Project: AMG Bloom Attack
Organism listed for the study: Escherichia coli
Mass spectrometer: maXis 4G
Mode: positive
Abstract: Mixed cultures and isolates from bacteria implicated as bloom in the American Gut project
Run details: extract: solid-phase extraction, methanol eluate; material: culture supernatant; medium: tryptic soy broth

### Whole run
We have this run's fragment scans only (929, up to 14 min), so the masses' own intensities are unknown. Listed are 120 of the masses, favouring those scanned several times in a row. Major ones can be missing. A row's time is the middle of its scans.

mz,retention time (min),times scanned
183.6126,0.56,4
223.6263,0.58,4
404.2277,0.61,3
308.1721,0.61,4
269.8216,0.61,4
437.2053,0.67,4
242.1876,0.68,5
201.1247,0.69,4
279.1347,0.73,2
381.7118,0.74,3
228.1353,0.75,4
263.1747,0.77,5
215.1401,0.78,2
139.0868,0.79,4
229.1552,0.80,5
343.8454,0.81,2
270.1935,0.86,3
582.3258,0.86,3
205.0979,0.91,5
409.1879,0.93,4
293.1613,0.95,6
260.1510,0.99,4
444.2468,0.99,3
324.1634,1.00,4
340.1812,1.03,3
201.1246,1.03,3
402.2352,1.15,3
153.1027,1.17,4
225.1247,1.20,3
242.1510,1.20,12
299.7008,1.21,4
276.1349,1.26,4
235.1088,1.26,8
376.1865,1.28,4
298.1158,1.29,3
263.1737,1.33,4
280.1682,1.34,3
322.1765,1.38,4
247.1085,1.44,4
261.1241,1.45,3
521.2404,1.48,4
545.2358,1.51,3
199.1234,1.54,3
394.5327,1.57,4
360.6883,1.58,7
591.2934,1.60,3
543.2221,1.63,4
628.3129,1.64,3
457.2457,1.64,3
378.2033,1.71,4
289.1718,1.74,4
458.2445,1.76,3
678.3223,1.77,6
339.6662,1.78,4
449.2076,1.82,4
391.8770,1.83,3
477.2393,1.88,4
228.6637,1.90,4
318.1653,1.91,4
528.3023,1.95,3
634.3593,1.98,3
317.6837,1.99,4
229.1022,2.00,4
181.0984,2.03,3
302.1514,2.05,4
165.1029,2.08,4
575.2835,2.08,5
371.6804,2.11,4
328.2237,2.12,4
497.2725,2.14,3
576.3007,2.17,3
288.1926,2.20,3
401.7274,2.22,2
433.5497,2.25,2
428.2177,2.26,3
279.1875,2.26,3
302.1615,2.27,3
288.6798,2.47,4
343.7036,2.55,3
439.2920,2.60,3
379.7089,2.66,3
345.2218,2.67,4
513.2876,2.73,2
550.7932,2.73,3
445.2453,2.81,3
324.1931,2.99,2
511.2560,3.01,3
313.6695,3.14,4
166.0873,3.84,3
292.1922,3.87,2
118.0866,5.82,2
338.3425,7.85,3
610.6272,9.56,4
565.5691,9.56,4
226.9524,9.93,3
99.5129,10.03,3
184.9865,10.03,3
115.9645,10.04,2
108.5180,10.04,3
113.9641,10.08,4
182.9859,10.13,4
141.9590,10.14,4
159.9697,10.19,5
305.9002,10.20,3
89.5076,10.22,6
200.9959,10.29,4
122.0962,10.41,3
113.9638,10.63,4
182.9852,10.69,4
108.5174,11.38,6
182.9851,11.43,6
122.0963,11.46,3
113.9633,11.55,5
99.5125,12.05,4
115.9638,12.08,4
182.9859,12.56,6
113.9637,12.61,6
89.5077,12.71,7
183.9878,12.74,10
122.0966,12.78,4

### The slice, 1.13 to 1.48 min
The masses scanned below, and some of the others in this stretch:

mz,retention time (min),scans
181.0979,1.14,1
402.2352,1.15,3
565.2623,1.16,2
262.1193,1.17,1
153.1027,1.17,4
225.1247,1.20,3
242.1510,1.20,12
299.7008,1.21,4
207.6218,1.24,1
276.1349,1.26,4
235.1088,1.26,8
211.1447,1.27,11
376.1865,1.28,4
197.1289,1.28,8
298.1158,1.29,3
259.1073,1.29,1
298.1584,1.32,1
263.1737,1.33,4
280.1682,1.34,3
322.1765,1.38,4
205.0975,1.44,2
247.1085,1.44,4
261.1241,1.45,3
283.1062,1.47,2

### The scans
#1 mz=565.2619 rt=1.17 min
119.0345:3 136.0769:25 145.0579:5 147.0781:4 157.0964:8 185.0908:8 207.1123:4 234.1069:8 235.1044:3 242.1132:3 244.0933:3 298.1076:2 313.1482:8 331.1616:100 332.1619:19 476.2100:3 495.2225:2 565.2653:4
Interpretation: Ion C25H37N6O9+, likely [M+H]+ of C25H36N6O9; structure open. Confidence 0.98. Class: Polypeptides.
Chance of each structure for C25H36N6O9 [M+H]+: CC(N)C(=O)NC(Cc1ccc(O)cc1)C(=O)N1CCCC1C(=O)NC(CO)C(=O)NCC(=O)NC(C)C(=O)O (in silico) (0.10); CC(NC(=O)CNC(=O)C(CO)NC(=O)C1CCCN1C(=O)C(C)NC(=O)C(N)Cc1ccc(O)cc1)C(=O)O (in silico) (0.03); not listed (0.87)
Peak formulas, by exact mass: 136.0769 C8H10NO+; 157.0964 C7H13N2O2+; 185.0908 C8H13N2O3+; 234.1069 C8H16N3O5+; 565.2653 C25H37N6O9+ precursor

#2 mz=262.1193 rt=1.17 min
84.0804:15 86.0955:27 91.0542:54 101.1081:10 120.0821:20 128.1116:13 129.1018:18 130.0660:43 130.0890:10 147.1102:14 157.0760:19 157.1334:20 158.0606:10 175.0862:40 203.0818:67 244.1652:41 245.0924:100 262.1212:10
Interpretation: Ion C13H16N3O3+, likely [M+H]+ of C13H15N3O3; structure open. Confidence 0.81.
Peak formulas, by exact mass: 84.0804 C5H10N+; 86.0955 C5H12N+; 91.0542 C7H7+; 120.0821 C8H10N+; 130.0660 C9H8N+; 157.0760 C10H9N2+; 158.0606 C10H8NO+; 175.0862 C10H11N2O+ loss of C3H5NO2; 203.0818 C11H11N2O2+ loss of C2H5NO; 245.0924 C13H13N2O3+ loss of NH3

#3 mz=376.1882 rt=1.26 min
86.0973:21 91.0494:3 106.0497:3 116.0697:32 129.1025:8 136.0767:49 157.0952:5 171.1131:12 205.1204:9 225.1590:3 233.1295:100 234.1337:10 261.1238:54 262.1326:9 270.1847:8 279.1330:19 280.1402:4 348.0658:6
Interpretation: [M+H]+ of C19H25N3O5; probably Pro-Tyr-Pro, O=C(NC(Cc1ccc(O)cc1)C(=O)N1CCCC1C(=O)O)C1CCCN1 or a near isomer. Confidence 0.71.
Peak formulas, by exact mass: 86.0973 C5H12N+; 116.0697 C5H10NO2+; 129.1025 C6H13N2O+; 136.0767 C8H10NO+; 157.0952 C7H13N2O2+; 171.1131 C8H15N2O2+; 261.1238 C14H17N2O3+; 262.1326 C17H16N3+; 270.1847 C18H24NO+; 279.1330 C14H19N2O4+ loss of C5H7NO

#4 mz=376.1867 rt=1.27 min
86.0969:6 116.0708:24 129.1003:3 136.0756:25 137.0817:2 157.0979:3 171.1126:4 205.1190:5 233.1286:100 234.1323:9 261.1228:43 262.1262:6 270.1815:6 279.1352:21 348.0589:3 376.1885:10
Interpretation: [M+H]+ of C19H25N3O5; probably Pro-Tyr-Pro, O=C(NC(Cc1ccc(O)cc1)C(=O)N1CCCC1C(=O)O)C1CCCN1 or a near isomer. Confidence 0.73.
Peak formulas, by exact mass: 86.0969 C5H12N+; 116.0708 C5H10NO2+; 136.0756 C8H10NO+; 171.1126 C8H15N2O2+; 205.1190 C8H17N2O4+; 233.1286 C13H17N2O2+; 261.1228 C14H17N2O3+; 279.1352 C14H19N2O4+ loss of C5H7NO; 376.1885 C19H26N3O5+ precursor

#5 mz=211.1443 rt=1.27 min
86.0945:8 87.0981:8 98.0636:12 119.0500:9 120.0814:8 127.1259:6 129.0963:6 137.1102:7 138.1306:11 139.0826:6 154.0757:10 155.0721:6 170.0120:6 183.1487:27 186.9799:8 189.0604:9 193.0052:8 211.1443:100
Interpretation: Composition C11H19N2O2+; not identified further. Possibly formed in the source.

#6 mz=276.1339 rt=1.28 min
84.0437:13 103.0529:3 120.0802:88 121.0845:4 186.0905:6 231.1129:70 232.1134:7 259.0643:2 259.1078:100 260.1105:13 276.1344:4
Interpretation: Composition C14H18N3O3+; not identified further. Confidence 1.00. Class: Carboxylic acids and derivatives.
Peak formulas, by exact mass: 84.0437 C4H6NO+; 120.0802 C8H10N+; 186.0905 C12H12NO+ loss of C2H6N2O2; 231.1129 C13H15N2O2+ loss of CH3NO; 259.1078 C14H15N2O3+ loss of NH3; 276.1344 C14H18N3O3+ precursor

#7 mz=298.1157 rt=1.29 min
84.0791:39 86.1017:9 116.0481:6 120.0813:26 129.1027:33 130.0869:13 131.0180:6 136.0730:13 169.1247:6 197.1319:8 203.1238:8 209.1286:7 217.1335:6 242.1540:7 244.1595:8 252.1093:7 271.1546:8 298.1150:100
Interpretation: Composition C14H17N3NaO3+; not identified further. Confidence 0.96. Class: Carboxylic acids and derivatives. Another ion of the same compound would help confirm this.
Peak formulas, by exact mass: 84.0791 C5H10N+; 120.0813 C8H10N+; 129.1027 C6H13N2O+; 130.0869 C6H12NO2+; 217.1335 C13H17N2O+ loss of CNNaO2; 252.1093 C13H15N3NaO+ loss of CH2O2; 298.1150 C14H17N3NaO3+ precursor

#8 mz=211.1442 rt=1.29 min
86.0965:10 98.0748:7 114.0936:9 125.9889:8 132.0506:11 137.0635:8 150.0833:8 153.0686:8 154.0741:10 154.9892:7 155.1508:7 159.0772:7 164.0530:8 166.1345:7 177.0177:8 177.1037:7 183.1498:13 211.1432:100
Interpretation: [M+H]+ of C11H18N2O2; a weak lead is Cyclo(proline-leucine), CC(C)CC1NC(=O)C2CCCN2C1=O or something close to it.

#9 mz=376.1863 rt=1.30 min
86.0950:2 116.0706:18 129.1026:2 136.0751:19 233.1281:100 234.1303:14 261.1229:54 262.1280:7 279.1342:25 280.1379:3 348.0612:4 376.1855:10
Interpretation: [M+H]+ of C19H25N3O5; probably Pro-Tyr-Pro, O=C(NC(Cc1ccc(O)cc1)C(=O)N1CCCC1C(=O)O)C1CCCN1 or a near isomer. Confidence 0.74.
Peak formulas, by exact mass: 116.0706 C5H10NO2+; 136.0751 C8H10NO+; 233.1281 C13H17N2O2+; 261.1229 C14H17N2O3+; 279.1342 C14H19N2O4+ loss of C5H7NO; 376.1855 C19H26N3O5+ precursor

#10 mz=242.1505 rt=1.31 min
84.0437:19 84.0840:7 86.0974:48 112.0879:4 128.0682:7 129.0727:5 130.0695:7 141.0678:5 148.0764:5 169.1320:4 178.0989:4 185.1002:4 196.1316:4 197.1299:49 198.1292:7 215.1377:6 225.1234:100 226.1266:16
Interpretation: Ion C11H20N3O3+, likely [M+H]+ of C11H19N3O3; structure open. Confidence 0.80.
Chance of each structure for C11H19N3O3 [M+H]+: CC(C)CC1NC(=O)C(CCC(N)=O)NC1=O (0.51); 3-(5-butan-2-yl-3,6-dioxopiperazin-2-yl)propanamide, CCC(C)C1NC(=O)C(CCC(N)=O)NC1=O (in silico) (0.04); not listed (0.45)
Peak formulas, by exact mass: 84.0437 C4H6NO+; 86.0974 C5H12N+; 148.0764 C9H10NO+; 169.1320 C9H17N2O+ loss of C2H3NO2; 197.1299 C10H17N2O2+ loss of CH3NO; 215.1377 C10H19N2O3+ loss of HCN; 225.1234 C11H17N2O3+ loss of NH3

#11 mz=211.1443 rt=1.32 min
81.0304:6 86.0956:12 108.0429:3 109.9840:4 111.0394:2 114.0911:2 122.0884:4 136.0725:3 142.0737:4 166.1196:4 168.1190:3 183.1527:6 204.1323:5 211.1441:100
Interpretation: Ion C11H19N2O2+, likely [M+H]+ of C11H18N2O2; structure open.

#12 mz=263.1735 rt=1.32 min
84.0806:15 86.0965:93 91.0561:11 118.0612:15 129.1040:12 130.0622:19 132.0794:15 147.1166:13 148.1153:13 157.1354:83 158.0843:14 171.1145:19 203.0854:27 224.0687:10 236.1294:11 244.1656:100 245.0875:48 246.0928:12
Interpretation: Small ions: 86.0965 C5H12N+, 84.0806 C5H10N+.

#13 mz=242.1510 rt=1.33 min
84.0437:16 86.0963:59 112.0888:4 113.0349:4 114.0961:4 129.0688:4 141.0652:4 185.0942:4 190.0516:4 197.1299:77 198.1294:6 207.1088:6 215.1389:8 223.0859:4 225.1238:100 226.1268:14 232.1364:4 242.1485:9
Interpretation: [M+H]+ of C11H19N3O3; a weak lead is CC(C)CC1NC(=O)C(CCC(N)=O)NC1=O or something close to it. Confidence 0.60. Class: Carboxylic acids and derivatives.
Peak formulas, by exact mass: 84.0437 C4H6NO+; 86.0963 C5H12N+; 197.1299 C10H17N2O2+ loss of CH3NO; 215.1389 C10H19N2O3+ loss of HCN; 225.1238 C11H17N2O3+ loss of NH3; 242.1485 C11H20N3O3+ precursor

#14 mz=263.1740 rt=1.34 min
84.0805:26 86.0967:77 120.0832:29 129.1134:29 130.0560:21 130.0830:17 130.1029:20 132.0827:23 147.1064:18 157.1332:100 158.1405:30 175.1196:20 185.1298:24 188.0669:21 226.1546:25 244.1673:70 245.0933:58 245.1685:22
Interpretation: Small ions: 86.0967 C5H12N+, 84.0805 C5H10N+.

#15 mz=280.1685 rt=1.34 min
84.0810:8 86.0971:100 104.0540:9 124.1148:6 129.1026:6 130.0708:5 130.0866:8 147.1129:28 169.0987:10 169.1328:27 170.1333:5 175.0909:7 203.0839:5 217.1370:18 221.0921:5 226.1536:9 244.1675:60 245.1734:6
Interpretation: Small ions: 86.0971 C5H12N+, 84.0810 C5H10N+. Ranked ion formulas (unconfirmed): C11H26N3O3S+ 0.12.

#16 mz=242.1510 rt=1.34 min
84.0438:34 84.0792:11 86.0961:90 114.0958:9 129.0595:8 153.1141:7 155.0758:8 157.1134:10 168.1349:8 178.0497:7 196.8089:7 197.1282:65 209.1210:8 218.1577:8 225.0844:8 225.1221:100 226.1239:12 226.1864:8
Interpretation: [M+H]+ of C11H19N3O3; a weak lead is CC(C)CC1NC(=O)C(CCC(N)=O)NC1=O or something close to it. Confidence 0.64.
Peak formulas, by exact mass: 84.0438 C4H6NO+; 84.0792 C5H10N+; 86.0961 C5H12N+; 197.1282 C10H17N2O2+ loss of CH3NO; 225.1221 C11H17N2O3+ loss of NH3

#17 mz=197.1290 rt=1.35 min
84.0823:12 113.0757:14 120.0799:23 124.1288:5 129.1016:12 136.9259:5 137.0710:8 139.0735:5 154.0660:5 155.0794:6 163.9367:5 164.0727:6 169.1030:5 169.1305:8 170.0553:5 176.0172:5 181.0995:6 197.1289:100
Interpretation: Composition C10H17N2O2+; not identified further. A better scan would help confirm this.

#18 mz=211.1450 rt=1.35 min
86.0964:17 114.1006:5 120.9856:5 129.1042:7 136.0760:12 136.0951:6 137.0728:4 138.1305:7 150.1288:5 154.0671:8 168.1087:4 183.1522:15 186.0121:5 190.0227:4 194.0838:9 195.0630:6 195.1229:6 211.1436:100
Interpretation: Composition C11H19N2O2+; not identified further. A better scan would help confirm this.

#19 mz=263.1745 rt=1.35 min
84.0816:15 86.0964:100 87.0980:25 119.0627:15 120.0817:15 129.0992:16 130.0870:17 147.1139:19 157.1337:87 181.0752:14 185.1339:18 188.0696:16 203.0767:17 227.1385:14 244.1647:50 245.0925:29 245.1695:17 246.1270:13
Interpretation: Small ions: 86.0964 C5H12N+, 84.0816 C5H10N+.

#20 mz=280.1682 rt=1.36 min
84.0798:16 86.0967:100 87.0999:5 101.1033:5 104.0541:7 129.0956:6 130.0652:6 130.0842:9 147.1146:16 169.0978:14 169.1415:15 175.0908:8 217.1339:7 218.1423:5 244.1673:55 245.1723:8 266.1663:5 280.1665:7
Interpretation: Small ions: 130.0652 C9H8N+, 86.0967 C5H12N+, 84.0798 C5H10N+.

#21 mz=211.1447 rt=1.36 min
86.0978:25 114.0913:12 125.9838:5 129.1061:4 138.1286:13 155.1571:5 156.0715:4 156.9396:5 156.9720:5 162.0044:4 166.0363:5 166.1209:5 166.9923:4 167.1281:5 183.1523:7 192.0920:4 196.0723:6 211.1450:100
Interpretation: Ion C11H19N2O2+, likely [M+H]+ of C11H18N2O2; structure open.

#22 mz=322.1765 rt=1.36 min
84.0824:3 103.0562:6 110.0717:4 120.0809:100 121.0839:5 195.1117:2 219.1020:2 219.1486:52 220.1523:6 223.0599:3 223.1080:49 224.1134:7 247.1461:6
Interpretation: [M+H]+ of C16H23N3O4; probably Val-Phe-Gly, CC(C)C(N)C(=O)NC(Cc1ccccc1)C(=O)NCC(=O)O or a near isomer. Confidence 0.77. Class: Polypeptides.
Peak formulas, by exact mass: 110.0717 C5H8N3+; 120.0809 C8H10N+; 219.1486 C13H19N2O+; 223.1080 C11H15N2O3+ loss of C5H9NO

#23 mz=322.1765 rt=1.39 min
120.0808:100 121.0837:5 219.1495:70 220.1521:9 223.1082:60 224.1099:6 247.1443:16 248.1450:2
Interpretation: [M+H]+ of C16H23N3O4; probably Val-Phe-Gly, CC(C)C(N)C(=O)NC(Cc1ccccc1)C(=O)NCC(=O)O or a near isomer. Confidence 0.79. Class: Polypeptides.
Peak formulas, by exact mass: 120.0808 C8H10N+; 219.1495 C13H19N2O+; 223.1082 C11H15N2O3+ loss of C5H9NO; 247.1443 C14H19N2O2+ loss of C2H5NO2

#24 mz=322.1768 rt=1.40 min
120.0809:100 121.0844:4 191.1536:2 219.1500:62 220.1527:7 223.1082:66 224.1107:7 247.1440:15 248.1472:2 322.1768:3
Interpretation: [M+H]+ of C16H23N3O4; probably Val-Phe-Gly, CC(C)C(N)C(=O)NC(Cc1ccccc1)C(=O)NCC(=O)O or a near isomer. Confidence 0.79.
Peak formulas, by exact mass: 120.0809 C8H10N+; 219.1500 C13H19N2O+; 223.1082 C11H15N2O3+ loss of C5H9NO; 247.1440 C14H19N2O2+ loss of C2H5NO2; 322.1768 C16H24N3O4+ precursor

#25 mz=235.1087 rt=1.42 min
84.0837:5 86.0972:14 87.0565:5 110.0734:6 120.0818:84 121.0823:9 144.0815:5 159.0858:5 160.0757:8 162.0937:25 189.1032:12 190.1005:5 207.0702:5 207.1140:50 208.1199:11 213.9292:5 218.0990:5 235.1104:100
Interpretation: Neutral losses: CO to 207.1140, CH2O2 to 189.1032. Ranked ion formulas (unconfirmed): C12H15N2O3+ 0.91. Top candidate: [M+H]+ of C12H14N2O3. If C12H15N2O3+: peaks explained: 207.1140 C11H15N2O2+, 189.1032 C11H13N2O+, 160.0757 C10H10NO+, 144.0815 C10H10N+, 120.0818 C8H10N+, 87.0565 C3H7N2O+.

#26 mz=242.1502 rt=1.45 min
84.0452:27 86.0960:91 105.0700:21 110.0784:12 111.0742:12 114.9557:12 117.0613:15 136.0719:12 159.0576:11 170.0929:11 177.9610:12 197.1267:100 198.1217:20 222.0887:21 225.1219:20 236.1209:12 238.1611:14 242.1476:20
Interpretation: Tentative composition C11H20N3O3+. Confidence 0.62. Class: Carboxylic acids and derivatives.
Chance of each structure for C11H19N3O3 [M+H]+: CC(C)CC1NC(=O)C(CCC(N)=O)NC1=O (0.14); CC(C)CC(NC(=O)C1CCC(=O)N1)C(N)=O (0.06); 2-amino-N-(2,6-dioxopiperidin-3-yl)-4-methylpentanamide, CC(C)CC(N)C(=O)NC1CCC(=O)NC1=O (0.04); not listed (0.76)
Peak formulas, by exact mass: 84.0452 C4H6NO+; 86.0960 C5H12N+; 105.0700 C8H9+; 136.0719 C3H10N3O3+; 170.0929 C7H12N3O2+ loss of C4H8O; 197.1267 C10H17N2O2+ loss of CH3NO; 198.1217 C9H16N3O2+ loss of C2H4O; 225.1219 C11H17N2O3+ loss of NH3; 242.1476 C11H20N3O3+ precursor

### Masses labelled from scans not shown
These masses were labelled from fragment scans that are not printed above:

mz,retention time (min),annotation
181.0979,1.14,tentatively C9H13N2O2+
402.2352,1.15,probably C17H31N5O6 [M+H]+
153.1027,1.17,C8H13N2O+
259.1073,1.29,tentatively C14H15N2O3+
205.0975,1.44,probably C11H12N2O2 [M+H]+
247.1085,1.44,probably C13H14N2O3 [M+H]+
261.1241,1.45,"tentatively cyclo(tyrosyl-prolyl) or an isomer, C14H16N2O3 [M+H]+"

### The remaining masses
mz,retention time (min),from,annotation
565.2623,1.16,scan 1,probably C25H36N6O9 [M+H]+
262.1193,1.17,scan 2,probably C13H15N3O3 [M+H]+
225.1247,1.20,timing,probably [M+H-NH3]+ of the molecule that gives 242.1510 (tentatively CC(C)CC1NC(=O)C(CCC(N)=O)NC1=O or an isomer)
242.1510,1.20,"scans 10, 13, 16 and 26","tentatively CC(C)CC1NC(=O)C(CCC(N)=O)NC1=O or an isomer, C11H19N3O3 [M+H]+"
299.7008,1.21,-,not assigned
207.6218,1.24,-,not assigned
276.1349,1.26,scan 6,C14H18N3O3+
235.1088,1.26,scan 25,not assigned
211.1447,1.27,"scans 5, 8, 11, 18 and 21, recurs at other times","tentatively Cyclo(proline-leucine) or an isomer, C11H18N2O2 [M+H]+ (perhaps background, or a peak's tail)"
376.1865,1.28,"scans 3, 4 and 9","likely Pro-Tyr-Pro or an isomer, C19H25N3O5 [M+H]+"
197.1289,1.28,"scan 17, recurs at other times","probably C10H17N2O2+ (perhaps background, or a peak's tail)"
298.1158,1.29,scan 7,probably C14H17N3NaO3+
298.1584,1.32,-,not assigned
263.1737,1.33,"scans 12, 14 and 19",not assigned
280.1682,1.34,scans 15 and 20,not assigned
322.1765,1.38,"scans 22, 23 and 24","likely Val-Phe-Gly or an isomer, C16H23N3O4 [M+H]+"
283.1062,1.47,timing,probably [M+Na]+ of the molecule that gives 261.1241 (tentatively cyclo(tyrosyl-prolyl) or an isomer)

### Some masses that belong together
- At 1.20 min, 2 masses probably come from one molecule, tentatively CC(C)CC1NC(=O)C(CCC(N)=O)NC1=O or an isomer (C11H19N3O3): 242.1510 [M+H]+ and 225.1247 [M+H-NH3]+.
- At 1.45 min, 2 masses probably come from one molecule, tentatively cyclo(tyrosyl-prolyl) or an isomer (C14H16N2O3): 261.1241 [M+H]+ and 283.1062 [M+Na]+.